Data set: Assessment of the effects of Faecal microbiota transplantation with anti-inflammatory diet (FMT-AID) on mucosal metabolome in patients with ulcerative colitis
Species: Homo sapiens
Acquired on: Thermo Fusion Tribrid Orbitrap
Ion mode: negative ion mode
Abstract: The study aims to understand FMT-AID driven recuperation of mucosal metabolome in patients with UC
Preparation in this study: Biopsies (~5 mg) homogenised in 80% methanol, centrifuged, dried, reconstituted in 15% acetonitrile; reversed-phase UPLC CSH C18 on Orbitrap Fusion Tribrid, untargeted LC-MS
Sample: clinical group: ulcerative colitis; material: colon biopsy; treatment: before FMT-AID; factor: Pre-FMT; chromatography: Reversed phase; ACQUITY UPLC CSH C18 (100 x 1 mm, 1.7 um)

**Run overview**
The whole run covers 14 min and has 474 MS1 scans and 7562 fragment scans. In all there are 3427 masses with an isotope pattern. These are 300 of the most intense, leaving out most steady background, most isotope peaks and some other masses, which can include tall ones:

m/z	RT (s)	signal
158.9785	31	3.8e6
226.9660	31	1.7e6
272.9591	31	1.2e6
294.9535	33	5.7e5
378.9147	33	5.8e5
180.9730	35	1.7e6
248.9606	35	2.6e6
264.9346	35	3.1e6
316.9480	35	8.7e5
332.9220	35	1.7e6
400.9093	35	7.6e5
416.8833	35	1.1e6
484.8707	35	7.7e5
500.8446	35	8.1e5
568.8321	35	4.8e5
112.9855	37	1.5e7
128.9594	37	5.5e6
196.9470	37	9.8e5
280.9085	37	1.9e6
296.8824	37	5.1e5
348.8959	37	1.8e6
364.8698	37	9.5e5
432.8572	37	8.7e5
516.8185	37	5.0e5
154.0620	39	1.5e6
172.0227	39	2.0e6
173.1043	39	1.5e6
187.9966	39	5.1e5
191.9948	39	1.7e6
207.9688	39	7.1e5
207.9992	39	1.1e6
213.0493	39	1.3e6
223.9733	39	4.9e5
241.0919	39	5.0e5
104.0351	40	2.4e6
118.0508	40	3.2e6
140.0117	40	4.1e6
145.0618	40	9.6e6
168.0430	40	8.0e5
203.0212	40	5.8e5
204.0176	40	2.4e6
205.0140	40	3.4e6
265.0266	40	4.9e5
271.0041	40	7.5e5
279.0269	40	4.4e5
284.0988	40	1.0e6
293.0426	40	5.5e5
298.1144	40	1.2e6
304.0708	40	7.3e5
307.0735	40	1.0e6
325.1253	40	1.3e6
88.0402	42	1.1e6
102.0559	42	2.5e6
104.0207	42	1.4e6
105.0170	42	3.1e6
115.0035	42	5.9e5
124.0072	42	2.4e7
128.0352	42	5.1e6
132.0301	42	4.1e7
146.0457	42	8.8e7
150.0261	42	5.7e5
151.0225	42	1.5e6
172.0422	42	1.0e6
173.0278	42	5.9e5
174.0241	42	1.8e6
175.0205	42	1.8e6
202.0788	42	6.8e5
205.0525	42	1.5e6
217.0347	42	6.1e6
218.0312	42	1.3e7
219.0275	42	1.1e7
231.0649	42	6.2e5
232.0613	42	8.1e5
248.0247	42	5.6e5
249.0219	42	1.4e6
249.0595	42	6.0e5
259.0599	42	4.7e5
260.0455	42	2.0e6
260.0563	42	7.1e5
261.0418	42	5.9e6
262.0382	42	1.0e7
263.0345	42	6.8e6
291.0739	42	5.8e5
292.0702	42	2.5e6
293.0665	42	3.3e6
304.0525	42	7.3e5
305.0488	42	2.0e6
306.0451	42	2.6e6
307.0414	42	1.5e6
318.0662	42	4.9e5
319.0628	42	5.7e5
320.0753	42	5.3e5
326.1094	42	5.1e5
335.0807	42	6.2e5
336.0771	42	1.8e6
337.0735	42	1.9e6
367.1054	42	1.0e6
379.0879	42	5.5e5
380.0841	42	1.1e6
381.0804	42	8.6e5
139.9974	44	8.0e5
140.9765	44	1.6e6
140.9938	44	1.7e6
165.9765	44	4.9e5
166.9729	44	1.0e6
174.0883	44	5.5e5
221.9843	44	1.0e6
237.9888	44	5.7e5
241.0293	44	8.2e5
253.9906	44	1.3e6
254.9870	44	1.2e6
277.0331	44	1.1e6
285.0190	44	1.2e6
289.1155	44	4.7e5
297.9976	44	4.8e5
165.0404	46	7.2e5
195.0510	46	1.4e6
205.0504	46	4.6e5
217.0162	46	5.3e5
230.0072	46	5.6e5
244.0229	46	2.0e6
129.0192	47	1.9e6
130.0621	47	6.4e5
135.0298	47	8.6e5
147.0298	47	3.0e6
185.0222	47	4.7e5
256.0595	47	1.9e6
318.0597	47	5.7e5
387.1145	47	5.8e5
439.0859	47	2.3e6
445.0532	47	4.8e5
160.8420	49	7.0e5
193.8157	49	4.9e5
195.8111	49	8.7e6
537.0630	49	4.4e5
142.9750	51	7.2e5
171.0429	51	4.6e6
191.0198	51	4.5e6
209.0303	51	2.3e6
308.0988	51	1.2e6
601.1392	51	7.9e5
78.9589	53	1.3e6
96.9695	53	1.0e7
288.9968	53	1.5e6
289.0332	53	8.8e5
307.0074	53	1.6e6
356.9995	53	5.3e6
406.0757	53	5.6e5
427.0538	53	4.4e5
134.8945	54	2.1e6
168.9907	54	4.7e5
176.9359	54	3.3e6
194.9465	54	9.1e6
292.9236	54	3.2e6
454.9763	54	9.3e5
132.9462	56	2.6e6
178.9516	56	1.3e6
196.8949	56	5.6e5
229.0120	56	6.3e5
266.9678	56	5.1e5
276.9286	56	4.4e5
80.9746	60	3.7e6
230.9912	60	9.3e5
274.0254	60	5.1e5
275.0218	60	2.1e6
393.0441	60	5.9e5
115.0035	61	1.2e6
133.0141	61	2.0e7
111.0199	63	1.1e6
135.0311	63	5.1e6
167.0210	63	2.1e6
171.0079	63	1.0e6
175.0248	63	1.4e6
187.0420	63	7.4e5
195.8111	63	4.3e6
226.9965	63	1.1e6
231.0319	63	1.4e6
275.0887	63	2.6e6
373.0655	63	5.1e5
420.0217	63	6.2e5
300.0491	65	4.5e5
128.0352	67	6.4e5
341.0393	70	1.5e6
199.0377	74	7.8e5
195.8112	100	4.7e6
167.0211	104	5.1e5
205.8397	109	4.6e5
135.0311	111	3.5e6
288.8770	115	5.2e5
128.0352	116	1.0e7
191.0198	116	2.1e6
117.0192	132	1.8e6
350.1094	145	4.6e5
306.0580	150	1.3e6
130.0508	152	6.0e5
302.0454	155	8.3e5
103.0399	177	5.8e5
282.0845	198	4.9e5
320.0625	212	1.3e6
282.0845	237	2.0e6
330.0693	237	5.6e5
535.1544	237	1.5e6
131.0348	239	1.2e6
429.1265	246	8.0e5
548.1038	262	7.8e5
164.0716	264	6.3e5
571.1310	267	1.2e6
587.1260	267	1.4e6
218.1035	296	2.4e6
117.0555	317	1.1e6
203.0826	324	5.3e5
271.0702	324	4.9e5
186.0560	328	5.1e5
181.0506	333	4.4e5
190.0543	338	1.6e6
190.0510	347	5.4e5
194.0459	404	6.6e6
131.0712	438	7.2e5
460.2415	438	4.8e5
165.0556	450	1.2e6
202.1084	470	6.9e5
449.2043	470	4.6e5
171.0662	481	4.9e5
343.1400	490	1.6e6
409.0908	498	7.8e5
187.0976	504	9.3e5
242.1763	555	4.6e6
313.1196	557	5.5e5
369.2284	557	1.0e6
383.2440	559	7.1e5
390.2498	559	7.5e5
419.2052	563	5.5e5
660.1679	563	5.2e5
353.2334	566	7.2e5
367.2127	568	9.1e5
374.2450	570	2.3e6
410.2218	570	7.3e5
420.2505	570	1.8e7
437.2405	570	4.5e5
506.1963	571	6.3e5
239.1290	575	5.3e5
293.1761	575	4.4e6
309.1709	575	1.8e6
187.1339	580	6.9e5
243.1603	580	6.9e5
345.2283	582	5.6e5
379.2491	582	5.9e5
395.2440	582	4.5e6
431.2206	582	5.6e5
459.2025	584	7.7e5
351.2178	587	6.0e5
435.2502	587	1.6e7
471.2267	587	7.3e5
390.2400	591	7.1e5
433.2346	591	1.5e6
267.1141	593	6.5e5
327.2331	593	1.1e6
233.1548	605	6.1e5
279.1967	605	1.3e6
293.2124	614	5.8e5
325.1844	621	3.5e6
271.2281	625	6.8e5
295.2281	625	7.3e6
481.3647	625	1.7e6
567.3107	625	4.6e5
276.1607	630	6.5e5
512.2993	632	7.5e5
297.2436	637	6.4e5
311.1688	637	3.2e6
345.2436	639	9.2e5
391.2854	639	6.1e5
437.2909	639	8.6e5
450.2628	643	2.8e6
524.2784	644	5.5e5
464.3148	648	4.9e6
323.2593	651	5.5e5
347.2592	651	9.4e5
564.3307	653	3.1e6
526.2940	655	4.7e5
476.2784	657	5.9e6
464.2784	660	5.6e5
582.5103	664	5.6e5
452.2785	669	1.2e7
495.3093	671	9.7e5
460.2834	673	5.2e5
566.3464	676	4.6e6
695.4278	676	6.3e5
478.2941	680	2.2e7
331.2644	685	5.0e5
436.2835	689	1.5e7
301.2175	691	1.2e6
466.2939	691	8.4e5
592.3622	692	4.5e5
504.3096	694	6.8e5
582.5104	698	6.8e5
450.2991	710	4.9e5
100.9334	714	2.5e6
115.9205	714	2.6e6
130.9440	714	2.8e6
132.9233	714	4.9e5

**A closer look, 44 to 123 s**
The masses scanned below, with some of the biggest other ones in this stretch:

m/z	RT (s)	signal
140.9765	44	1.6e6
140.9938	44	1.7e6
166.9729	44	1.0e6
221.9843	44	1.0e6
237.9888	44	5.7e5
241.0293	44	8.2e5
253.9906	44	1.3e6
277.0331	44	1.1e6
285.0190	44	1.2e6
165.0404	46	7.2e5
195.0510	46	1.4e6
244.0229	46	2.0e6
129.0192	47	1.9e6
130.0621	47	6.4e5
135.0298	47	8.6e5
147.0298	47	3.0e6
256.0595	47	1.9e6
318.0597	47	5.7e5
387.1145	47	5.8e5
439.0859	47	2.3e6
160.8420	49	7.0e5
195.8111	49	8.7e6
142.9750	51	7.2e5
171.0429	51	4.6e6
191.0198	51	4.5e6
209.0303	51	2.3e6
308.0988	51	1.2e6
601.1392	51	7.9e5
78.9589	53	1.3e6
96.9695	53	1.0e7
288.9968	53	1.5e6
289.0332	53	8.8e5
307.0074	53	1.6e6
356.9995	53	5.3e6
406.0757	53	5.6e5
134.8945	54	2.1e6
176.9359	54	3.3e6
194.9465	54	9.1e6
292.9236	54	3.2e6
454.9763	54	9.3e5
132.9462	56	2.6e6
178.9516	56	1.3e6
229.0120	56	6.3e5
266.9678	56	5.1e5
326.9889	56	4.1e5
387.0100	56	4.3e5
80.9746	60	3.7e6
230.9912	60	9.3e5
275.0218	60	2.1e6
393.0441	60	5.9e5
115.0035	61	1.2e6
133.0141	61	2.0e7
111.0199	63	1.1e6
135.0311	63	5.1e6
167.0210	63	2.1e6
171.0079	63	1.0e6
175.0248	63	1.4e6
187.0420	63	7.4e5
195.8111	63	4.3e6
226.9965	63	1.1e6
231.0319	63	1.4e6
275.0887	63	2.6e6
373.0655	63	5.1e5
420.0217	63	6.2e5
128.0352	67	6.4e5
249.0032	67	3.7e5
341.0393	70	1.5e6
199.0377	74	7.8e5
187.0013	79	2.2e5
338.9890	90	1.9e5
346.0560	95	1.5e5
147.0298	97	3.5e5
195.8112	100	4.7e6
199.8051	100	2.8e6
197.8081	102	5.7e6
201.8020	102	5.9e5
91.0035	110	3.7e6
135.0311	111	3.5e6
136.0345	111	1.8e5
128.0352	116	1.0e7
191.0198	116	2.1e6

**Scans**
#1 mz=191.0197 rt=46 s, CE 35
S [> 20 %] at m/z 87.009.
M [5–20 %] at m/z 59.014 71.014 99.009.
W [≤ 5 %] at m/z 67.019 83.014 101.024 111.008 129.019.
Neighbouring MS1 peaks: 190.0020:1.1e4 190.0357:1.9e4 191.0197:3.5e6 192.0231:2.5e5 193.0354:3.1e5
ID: Ion C6H7O7-, likely [M-H]- of C6H8O7; structure open.
Peak formulas, by exact mass: 59.014 C2H3O2-; 71.014 C3H3O2-; 87.009 C3H3O3-; 99.009 C4H3O3- (C2H4O4 lost); 111.008 C5H3O3- (CH4O4 lost)
Chance of each structure for C6H8O7 [M-H]-: O=C(O)C(=O)C(=O)C(O)C(O)CO (0.38); none of these (0.62)

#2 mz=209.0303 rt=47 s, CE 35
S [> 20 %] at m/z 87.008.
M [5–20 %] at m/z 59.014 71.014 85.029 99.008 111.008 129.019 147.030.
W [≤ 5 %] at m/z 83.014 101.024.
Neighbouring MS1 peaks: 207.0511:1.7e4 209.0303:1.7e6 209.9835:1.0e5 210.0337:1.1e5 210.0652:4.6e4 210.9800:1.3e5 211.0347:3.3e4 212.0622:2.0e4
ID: Ion C6H9O8-, likely [M-H]- of C6H10O8; structure open.
Peak formulas, by exact mass: 59.014 C2H3O2-; 71.014 C3H3O2-; 83.014 C4H3O2-; 85.029 C4H5O2-; 87.008 C3H3O3-; 99.008 C4H3O3-; 101.024 C4H5O3-; 111.008 C5H3O3-; 129.019 C5H5O4- (CH4O4 lost); 147.030 C5H7O5- (CH2O3 lost)
Chance of each structure for C6H10O8 [M-H]-: 2-hydroxy-2-(1,2,3-trihydroxypropyl)propanedioic acid, O=C(O)C(O)(C(=O)O)C(O)C(O)CO (0.08); O=C(O)C(=O)C(O)C(O)C(O)C(O)O (in silico) (0.05); none of these (0.87)

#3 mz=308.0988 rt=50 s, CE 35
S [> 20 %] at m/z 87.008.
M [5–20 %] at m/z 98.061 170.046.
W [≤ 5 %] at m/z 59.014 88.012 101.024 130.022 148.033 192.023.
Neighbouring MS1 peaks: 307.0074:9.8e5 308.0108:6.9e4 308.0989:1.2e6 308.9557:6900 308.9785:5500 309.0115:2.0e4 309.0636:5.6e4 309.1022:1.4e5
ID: [M-H]-, C11H19NO9, CC(=O)NC1C(O)CC(O)(C(=O)O)OC1C(O)C(O)CO, N-acetylneuraminate [level 2] Ambiguous: Aceneuramic acid (CC(=O)NC(C(O)CC(=O)C(=O)O)C(O)C(O)C(O)CO) fits too. (Organooxygen compounds).
Peak formulas, by exact mass: 59.014 C2H3O2-; 87.008 C3H3O3-; 98.061 C5H8NO-; 101.024 C4H5O3-; 170.046 C7H8NO4-

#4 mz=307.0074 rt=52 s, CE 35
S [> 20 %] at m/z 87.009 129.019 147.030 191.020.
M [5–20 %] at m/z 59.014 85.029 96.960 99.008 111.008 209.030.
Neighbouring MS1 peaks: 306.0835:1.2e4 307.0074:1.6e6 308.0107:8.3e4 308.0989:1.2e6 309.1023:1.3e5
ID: Composition C6H12O12P-; not identified further. Another ion of the same compound would help confirm this.
Peak formulas, by exact mass: 59.014 C2H3O2-; 85.029 C4H5O2-; 87.009 C3H3O3-; 99.008 C4H3O3-; 111.008 C5H3O3-; 129.019 C5H5O4-; 147.030 C5H7O5-; 209.030 C6H9O8- (H3PO4 lost)

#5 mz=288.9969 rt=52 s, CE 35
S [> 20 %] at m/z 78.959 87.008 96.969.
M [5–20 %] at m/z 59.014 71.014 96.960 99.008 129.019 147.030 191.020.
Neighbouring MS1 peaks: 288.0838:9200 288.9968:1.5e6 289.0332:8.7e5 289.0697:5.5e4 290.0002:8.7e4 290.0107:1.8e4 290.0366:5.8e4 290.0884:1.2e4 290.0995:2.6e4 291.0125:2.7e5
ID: Ion C6H10O11P-, likely [M-H]- of C6H11O11P; structure open.
Peak formulas, by exact mass: 59.014 C2H3O2-; 71.014 C3H3O2-; 78.959 O3P-; 87.008 C3H3O3-; 96.969 H2O4P-; 99.008 C4H3O3-; 129.019 C5H5O4-; 147.030 C5H7O5-; 191.020 C6H7O7- (H3PO4 lost)
Chance of each structure for C6H11O11P [M-H]-: O=C(O)C(O)(C(=O)O)C(O)C(O)COP(=O)(O)O (in silico) (0.08); 2,3,4-trihydroxy-5-phosphonooxyhexanedioic acid, O=C(O)C(O)C(O)C(O)C(OP(=O)(O)O)C(=O)O (0.07); 2,3,5-trihydroxy-4-phosphonooxyadipic acid, O=C(O)C(O)C(O)C(OP(=O)(O)O)C(O)C(=O)O (0.05); O=C(O)C(=O)C(O)C(O)C(O)C(O)OP(=O)(O)O (in silico) (0.03); none of these (0.77)

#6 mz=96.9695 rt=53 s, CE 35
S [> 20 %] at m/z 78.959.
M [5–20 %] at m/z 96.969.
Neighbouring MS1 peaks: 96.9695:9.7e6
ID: Composition H2O4P-; not identified further. May be an in-source fragment.
Peak formulas, by exact mass: 78.959 O3P- (H2O lost); 96.969 precursor

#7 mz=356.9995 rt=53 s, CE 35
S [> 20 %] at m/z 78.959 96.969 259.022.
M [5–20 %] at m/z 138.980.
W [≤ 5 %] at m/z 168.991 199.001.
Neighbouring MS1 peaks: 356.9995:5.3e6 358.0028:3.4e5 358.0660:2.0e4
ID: Composition C6H15O13P2-; not identified further.
Peak formulas, by exact mass: 78.959 O3P-; 96.969 H2O4P-; 138.980 C2H4O5P-; 259.022 C6H12O9P- (H3PO4 lost)

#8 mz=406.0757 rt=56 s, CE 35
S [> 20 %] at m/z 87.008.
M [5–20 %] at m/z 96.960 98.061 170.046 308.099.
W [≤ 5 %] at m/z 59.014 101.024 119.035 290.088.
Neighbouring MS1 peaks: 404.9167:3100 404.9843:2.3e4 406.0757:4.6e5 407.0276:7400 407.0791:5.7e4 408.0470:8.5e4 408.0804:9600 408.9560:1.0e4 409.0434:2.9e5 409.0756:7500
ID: Level 4: C11H22NO13P | [M-H]-.
Peak formulas, by exact mass: 87.008 C3H3O3-; 98.061 C5H8NO-; 119.035 C4H7O4-; 170.046 C7H8NO4-; 308.099 C11H18NO9- (H3PO4 lost)

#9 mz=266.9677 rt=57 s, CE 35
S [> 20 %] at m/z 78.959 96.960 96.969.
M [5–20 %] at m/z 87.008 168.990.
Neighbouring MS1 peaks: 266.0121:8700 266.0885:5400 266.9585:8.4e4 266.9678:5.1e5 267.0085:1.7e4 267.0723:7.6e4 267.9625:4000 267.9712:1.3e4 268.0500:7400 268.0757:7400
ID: Ion C3H9O10P2-, likely [M-H]- of C3H10O10P2; structure open.
Peak formulas, by exact mass: 78.959 O3P-; 87.008 C3H3O3-; 96.969 H2O4P-; 168.990 C3H6O6P- (H3PO4 lost)
Chance of each structure for C3H10O10P2 [M-H]-: (1,2-dihydroxy-3-phosphonooxypropyl) dihydrogen phosphate, O=P(O)(O)OCC(O)C(O)OP(=O)(O)O (0.24); O=P(O)(O)OCC(O)(O)COP(=O)(O)O (in silico) (0.07); none of these (0.69)

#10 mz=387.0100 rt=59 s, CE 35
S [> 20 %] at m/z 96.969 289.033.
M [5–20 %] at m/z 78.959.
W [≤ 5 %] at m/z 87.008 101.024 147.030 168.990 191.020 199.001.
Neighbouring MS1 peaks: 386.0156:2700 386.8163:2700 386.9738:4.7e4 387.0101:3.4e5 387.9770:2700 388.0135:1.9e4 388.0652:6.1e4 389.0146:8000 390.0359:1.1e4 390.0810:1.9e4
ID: Composition C7H17O14P2-; not identified further. Another ion of the same compound would help confirm this.
Peak formulas, by exact mass: 78.959 O3P-; 96.969 H2O4P-; 199.001 C4H8O7P-; 289.033 C7H14O10P- (H3PO4 lost)

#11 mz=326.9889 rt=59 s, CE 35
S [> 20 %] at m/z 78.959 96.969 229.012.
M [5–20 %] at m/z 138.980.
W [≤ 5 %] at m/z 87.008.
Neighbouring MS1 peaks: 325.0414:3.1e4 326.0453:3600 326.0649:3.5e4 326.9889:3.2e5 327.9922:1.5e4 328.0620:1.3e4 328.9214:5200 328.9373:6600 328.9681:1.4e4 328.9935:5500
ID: Composition C5H13O12P2-; not identified further.
Peak formulas, by exact mass: 78.959 O3P-; 96.969 H2O4P-; 138.980 C2H4O5P-; 229.012 C5H10O8P- (H3PO4 lost)

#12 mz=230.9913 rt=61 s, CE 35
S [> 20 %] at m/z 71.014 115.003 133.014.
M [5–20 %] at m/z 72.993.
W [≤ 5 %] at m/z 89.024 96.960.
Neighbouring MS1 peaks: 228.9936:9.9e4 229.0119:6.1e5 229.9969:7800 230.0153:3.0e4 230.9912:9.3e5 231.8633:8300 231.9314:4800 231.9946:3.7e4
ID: Ion C4H8O9P-, likely [M-H]- of C4H9O9P; structure open.
Peak formulas, by exact mass: 71.014 C3H3O2-; 72.993 C2HO3-; 115.003 C4H3O4-; 133.014 C4H5O5- (H3PO4 lost)

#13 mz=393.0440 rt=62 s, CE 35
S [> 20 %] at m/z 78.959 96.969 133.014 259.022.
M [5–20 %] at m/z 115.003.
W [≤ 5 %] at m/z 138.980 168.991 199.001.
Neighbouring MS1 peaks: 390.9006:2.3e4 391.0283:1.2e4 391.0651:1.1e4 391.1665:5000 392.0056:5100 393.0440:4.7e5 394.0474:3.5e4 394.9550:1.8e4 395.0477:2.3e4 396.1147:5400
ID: Composition C10H18O14P-; not identified further. Class: Organooxygen compounds.
Peak formulas, by exact mass: 78.959 O3P-; 96.969 H2O4P-; 115.003 C4H3O4-; 133.014 C4H5O5-; 259.022 C6H12O9P-

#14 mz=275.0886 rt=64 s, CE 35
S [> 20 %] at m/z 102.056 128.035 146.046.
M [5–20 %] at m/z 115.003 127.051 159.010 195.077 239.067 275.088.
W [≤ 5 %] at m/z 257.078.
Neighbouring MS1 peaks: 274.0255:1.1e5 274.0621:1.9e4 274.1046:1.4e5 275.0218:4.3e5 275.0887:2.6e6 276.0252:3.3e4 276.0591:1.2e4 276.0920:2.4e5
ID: Composition C10H15N2O7-; not identified further. Class: Carboxylic acids and derivatives.
Peak formulas, by exact mass: 102.056 C4H8NO2-; 115.003 C4H3O4-; 127.051 C5H7N2O2-; 128.035 C5H6NO3-; 146.046 C5H8NO4-; 195.077 C9H11N2O3- (CH4O4 lost); 239.067 C10H11N2O5- (2 H2O lost); 257.078 C10H13N2O6- (H2O lost); 275.088 precursor

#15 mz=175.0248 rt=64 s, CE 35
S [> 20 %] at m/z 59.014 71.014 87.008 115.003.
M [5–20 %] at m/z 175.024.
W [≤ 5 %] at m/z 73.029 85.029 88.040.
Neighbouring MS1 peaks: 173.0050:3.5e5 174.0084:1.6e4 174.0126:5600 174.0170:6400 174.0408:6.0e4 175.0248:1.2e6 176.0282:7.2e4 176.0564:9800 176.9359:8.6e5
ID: C6H8O6, seen as [M-H]-. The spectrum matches Ascorbic acid, O=C1OC(C(O)CO)C(O)=C1O (MSI level 2). Could also be OCC(O)c1oc(O)c(O)c1O. (Organoheterocyclic compounds > Dihydrofurans).
Peak formulas, by exact mass: 59.014 C2H3O2-; 71.014 C3H3O2-; 73.029 C3H5O2-; 85.029 C4H5O2- (C2H2O4 lost); 87.008 C3H3O3- (C3H4O3 lost); 115.003 C4H3O4- (C2H4O2 lost); 175.024 precursor

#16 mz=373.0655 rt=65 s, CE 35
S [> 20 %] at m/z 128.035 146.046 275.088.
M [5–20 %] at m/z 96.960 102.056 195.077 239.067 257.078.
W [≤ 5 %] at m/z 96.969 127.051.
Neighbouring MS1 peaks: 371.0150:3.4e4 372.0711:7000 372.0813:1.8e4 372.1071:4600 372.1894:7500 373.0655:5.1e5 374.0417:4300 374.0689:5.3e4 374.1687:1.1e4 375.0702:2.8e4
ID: C10H18N2O11P- fits the precursor's mass; [M-H]- of C10H19N2O11P. Structure not assigned.
Peak formulas, by exact mass: 96.969 H2O4P-; 102.056 C4H8NO2-; 127.051 C5H7N2O2-; 128.035 C5H6NO3-; 146.046 C5H8NO4-; 195.077 C9H11N2O3-; 275.088 C10H15N2O7- (H3PO4 lost)

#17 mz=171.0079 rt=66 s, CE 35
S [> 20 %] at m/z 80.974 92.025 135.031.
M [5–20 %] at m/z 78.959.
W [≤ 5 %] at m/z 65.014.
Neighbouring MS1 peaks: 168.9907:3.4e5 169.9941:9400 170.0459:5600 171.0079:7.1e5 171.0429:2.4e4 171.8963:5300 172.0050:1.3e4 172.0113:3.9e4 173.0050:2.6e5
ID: Composition C5H4ClN4O-; not identified further.
Peak formulas, by exact mass: 65.014 C3HN2-; 92.025 C4H2N3- (CH2ClNO lost); 135.031 C5H3N4O- (HCl lost)

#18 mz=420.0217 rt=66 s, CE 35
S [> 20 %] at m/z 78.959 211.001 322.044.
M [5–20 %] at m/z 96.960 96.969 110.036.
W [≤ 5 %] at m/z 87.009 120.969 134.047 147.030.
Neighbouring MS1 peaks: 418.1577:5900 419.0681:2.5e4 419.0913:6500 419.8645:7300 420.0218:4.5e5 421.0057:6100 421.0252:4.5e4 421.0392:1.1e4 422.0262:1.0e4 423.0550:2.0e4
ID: Ion C9H16N3O12P2-; neutral C9H17N3O12P2, RDBE 4; structure open.
Peak formulas, by exact mass: 78.959 O3P-; 87.009 C3H3O3-; 96.969 H2O4P-; 110.036 C4H4N3O-; 211.001 C5H8O7P-; 322.044 C9H13N3O8P- (H3PO4 lost)

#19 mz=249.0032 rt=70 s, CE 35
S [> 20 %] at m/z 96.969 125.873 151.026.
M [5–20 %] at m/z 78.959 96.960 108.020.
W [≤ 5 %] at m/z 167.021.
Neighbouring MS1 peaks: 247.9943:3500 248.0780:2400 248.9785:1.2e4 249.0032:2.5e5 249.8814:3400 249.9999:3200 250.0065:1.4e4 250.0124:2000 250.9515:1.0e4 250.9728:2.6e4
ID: Formula C5H7N4O6P ([M-H]-), rings plus double bonds: 5. No structure assigned.
Peak formulas, by exact mass: 78.959 O3P-; 96.969 H2O4P-; 108.020 C4H2N3O-; 151.026 C5H3N4O2- (H3PO4 lost)

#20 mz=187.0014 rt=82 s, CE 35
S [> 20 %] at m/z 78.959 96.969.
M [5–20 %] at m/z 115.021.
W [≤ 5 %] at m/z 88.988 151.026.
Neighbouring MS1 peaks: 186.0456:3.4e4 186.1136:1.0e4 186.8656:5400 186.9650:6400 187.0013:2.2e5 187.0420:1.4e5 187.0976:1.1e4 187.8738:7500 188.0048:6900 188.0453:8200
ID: Ion C3H8O7P-, likely [M-H]- of C3H9O7P; structure open. Class: Organic phosphoric acids and derivatives.
Peak formulas, by exact mass: 78.959 O3P-; 96.969 H2O4P- (C3H6O3 lost)
Chance of each structure for C3H9O7P [M-H]-: [(2R)-2,3,3-trihydroxypropyl] dihydrogen phosphate, O=P(O)(O)OCC(O)C(O)O (0.32); 1,2,3-trihydroxypropyl dihydrogen phosphate, O=P(O)(O)OC(O)C(O)CO (0.11); 2,2,3-trihydroxypropyl dihydrogen phosphate, O=P(O)(O)OCC(O)(O)CO (0.06); CC(O)C(O)(O)OP(=O)(O)O (in silico) (0.03); none of these (0.48)

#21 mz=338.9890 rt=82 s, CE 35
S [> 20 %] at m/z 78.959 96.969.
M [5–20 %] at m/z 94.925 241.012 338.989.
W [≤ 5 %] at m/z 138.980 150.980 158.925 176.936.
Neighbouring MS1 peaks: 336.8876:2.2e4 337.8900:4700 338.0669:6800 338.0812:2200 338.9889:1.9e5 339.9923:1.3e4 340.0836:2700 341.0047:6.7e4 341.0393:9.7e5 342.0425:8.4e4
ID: Ion C6H13O12P2-, likely [M-H]- of C6H14O12P2; structure open. Class: Organooxygen compounds.
Peak formulas, by exact mass: 78.959 O3P-; 96.969 H2O4P-; 241.012 C6H10O8P- (H3PO4 lost); 338.989 precursor

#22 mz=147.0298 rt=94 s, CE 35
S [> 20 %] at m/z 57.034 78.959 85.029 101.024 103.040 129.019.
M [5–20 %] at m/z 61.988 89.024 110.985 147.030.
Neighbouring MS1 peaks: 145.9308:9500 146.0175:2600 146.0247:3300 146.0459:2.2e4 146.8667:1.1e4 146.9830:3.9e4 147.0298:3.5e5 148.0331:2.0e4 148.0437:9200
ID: Composition C5H7O5-; not identified further.
Peak formulas, by exact mass: 57.034 C3H5O- (C2H2O4 lost); 85.029 C4H5O2- (CH2O3 lost); 89.024 C3H5O3- (C2H2O2 lost); 101.024 C4H5O3- (CH2O2 lost); 103.040 C4H7O3- (CO2 lost); 129.019 C5H5O4- (H2O lost); 147.030 precursor

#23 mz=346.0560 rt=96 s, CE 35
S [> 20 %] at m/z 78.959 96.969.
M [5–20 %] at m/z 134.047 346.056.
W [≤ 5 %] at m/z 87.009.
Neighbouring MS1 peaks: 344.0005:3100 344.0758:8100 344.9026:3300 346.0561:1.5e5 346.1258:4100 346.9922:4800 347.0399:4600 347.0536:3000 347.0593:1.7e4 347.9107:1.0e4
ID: Neutral formula C10H14N5O7P ([M-H]-); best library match adenosine 5'-monophosphate, SMILES Nc1ncnc2c1ncn2C1OC(COP(=O)(O)O)C(O)C1O. Ambiguous: 3'-AMP (Nc1ncnc2c1ncn2C1OC(CO)C(OP(=O)(O)O)C1O) fits too. Belongs to Nucleosides, nucleotides, and analogues / Purine nucleotides.
Peak formulas, by exact mass: 78.959 O3P-; 96.969 H2O4P-; 134.047 C5H4N5-; 346.056 precursor

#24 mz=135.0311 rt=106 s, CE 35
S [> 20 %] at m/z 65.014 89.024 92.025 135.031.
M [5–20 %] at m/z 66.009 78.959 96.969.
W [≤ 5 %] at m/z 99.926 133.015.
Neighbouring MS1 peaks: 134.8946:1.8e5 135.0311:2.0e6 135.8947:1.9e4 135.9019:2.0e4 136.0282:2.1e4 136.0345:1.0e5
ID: Level 2: Hypoxanthine | C5H4N4O | [M-H]- | O=c1nc[nH]c2nc[nH]c12. (Imidazopyrimidines).
Peak formulas, by exact mass: 65.014 C3HN2- (C2H2N2O lost); 92.025 C4H2N3- (HNCO lost); 135.031 precursor

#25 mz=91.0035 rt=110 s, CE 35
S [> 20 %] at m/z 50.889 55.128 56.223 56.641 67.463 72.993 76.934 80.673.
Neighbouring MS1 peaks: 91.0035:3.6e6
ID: Composition C2H3O4-; not identified further. A better scan would help confirm this. Some main peaks are unassigned, so the spectrum may be mixed.

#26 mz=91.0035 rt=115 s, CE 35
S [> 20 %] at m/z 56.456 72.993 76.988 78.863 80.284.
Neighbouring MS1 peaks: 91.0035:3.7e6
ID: Tentative composition C2H3O4-. A better scan would help confirm this.
Peak formulas, by exact mass: 72.993 C2HO3- (H2O lost)
Chance of each structure for C2H4O4 [M-H]-: 2,2-dihydroxyacetic Acid, O=C(O)C(O)O (0.10); ethene-1,1,2,2-tetrol, OC(O)=C(O)O (0.05); oxirane-2,2,3-triol, OC1OC1(O)O (0.03); none of these (0.82)

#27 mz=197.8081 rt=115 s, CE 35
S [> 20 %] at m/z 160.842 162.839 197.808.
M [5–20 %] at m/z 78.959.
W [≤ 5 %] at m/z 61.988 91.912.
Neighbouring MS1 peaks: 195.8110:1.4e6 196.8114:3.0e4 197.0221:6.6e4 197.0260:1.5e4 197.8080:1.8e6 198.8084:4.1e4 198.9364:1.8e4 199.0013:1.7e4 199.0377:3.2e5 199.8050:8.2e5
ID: Likely inorganic or metal-containing ion. A better scan would help confirm this.

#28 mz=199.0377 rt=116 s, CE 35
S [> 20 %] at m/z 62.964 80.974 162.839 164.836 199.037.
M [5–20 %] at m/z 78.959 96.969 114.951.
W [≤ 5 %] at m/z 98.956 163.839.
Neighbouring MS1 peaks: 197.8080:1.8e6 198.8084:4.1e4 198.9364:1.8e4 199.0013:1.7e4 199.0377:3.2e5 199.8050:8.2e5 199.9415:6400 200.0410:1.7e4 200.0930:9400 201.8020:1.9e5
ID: Ion C5H12O6P-, likely [M-H]- of C5H13O6P; structure open.
Peak formulas, by exact mass: 78.959 O3P-; 80.974 H2O3P-; 96.969 H2O4P-; 199.037 precursor
Chance of each structure for C5H13O6P [M-H]-: OCC(CO)(CO)COP(O)O (0.19); [(2R,3S)-2,3,4-trihydroxypentyl] dihydrogen phosphite, CC(O)C(O)C(O)COP(O)O (0.06); none of these (0.75)

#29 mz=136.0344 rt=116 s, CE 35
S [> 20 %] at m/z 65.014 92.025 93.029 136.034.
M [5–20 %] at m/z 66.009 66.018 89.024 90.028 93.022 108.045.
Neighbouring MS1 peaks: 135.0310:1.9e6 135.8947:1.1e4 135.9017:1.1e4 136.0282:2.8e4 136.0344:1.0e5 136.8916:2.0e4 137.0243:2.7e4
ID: Composition C5H3N4O-; not identified further. Class: Imidazopyrimidines. The selected precursor is its M+1 isotope peak.

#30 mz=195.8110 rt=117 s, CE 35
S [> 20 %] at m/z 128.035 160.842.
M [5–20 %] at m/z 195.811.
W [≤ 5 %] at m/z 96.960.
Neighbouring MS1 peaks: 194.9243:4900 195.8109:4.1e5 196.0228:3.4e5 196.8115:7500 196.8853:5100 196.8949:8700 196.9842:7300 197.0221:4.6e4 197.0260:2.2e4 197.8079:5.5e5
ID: Likely inorganic or metal-containing ion.

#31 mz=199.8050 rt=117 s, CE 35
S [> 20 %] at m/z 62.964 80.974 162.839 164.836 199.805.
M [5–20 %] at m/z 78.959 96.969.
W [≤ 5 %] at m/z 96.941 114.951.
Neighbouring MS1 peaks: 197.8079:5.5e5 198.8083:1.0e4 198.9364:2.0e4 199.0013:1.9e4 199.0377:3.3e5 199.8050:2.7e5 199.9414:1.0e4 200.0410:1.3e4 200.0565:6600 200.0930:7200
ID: Likely inorganic or metal-containing ion.

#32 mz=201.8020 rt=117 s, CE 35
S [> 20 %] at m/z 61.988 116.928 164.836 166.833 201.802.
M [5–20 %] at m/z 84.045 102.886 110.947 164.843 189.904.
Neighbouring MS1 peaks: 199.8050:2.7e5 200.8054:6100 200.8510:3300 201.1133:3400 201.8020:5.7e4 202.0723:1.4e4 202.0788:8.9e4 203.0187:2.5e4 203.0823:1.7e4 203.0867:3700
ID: Likely inorganic or metal-containing ion. The spectrum may be mixed.

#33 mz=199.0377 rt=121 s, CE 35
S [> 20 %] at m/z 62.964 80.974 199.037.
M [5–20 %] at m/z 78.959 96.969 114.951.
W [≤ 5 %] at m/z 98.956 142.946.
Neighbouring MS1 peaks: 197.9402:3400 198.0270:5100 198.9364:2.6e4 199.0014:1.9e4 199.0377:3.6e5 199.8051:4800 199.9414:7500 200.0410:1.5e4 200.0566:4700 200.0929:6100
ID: Ion C5H12O6P-, likely [M-H]- of C5H13O6P; structure open. A better scan would help confirm this.
Peak formulas, by exact mass: 78.959 O3P-; 80.974 H2O3P-; 96.969 H2O4P-; 199.037 precursor
Chance of each structure for C5H13O6P [M-H]-: [(2R,3S)-2,3,4-trihydroxypentyl] dihydrogen phosphite, CC(O)C(O)C(O)COP(O)O (0.09); OCC(CO)(CO)COP(O)O (0.03); none of these (0.88)

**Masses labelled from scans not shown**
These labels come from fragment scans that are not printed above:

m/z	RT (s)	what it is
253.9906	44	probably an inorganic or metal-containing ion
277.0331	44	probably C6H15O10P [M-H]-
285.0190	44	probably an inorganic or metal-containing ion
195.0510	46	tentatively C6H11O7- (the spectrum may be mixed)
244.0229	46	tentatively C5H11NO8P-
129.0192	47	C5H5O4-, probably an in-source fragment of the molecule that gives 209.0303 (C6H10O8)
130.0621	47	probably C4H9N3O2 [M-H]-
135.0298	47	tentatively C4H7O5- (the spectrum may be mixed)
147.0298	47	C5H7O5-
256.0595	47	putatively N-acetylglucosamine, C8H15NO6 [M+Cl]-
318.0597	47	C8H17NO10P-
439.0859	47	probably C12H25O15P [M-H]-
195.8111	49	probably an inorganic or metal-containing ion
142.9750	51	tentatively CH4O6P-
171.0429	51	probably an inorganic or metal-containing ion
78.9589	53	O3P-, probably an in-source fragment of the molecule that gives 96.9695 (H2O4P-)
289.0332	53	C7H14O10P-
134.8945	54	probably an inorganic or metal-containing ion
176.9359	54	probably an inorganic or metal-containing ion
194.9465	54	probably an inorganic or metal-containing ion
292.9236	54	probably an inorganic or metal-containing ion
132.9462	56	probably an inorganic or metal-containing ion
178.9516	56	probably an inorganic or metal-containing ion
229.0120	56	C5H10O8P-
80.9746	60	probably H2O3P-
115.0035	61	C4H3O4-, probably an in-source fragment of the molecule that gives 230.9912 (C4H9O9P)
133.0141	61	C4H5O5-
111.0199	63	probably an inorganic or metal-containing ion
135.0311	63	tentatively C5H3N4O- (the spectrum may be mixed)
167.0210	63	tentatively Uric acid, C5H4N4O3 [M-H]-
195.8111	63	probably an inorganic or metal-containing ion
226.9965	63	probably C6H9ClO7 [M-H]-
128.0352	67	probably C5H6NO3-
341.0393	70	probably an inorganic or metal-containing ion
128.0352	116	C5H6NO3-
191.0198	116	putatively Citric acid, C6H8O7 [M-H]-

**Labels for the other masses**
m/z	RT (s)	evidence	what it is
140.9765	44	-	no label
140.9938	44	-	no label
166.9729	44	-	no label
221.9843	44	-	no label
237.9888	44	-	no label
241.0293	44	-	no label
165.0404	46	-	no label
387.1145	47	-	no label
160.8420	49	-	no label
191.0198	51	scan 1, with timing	probably [M-H-H2O]- of the molecule that gives 209.0303 (C6H10O8)
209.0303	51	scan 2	probably C6H10O8 [M-H]-
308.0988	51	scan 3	putatively N-acetylneuraminate or an isomer, C11H19NO9 [M-H]-
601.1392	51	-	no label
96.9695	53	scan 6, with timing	H2O4P-, probably an in-source fragment of the molecule that gives 356.9995 (C6H15O13P2-)
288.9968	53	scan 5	probably C6H11O11P [M-H]-
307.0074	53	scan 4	probably C6H12O12P-
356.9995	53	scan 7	C6H15O13P2-
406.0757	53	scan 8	probably C11H22NO13P [M-H]-
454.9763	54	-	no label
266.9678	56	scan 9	probably C3H10O10P2 [M-H]-
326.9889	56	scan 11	C5H13O12P2-
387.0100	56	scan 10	probably C7H17O14P2-
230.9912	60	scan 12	probably C4H9O9P [M-H]-
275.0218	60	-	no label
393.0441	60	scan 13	C10H18O14P-
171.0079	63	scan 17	C5H4ClN4O-
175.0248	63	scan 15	putatively Ascorbic acid or an isomer, C6H8O6 [M-H]-
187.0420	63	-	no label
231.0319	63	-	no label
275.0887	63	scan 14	C10H15N2O7-
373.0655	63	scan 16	probably C10H19N2O11P [M-H]-
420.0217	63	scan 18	C9H16N3O12P2-
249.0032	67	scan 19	probably C5H7N4O6P [M-H]-
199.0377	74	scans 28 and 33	probably C5H13O6P [M-H]-
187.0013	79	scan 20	probably C3H9O7P [M-H]-
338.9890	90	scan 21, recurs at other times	probably C6H14O12P2 [M-H]- (perhaps background, or a peak's tail)
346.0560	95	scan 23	putatively adenosine 5'-monophosphate or an isomer, C10H14N5O7P [M-H]-
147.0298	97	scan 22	C5H7O5-
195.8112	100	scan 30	probably an inorganic or metal-containing ion
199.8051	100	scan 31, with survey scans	probably an isotope peak of 197.8081
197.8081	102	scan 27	probably an inorganic or metal-containing ion
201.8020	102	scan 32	probably an inorganic or metal-containing ion
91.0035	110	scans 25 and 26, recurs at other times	probably C2H3O4- (the spectrum may be mixed) (perhaps background, or a peak's tail)
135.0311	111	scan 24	putatively Hypoxanthine, C5H4N4O [M-H]-
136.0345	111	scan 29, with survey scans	probably an isotope peak of 135.0311

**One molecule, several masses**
- At 51 s, 3 masses probably come from one molecule, C6H10O8: 209.0303 [M-H]-, 191.0198 [M-H-H2O]- and 129.0192 fragment.
- At 60 s, 2 masses probably come from one molecule, C4H9O9P: 230.9912 [M-H]- and 115.0035 fragment.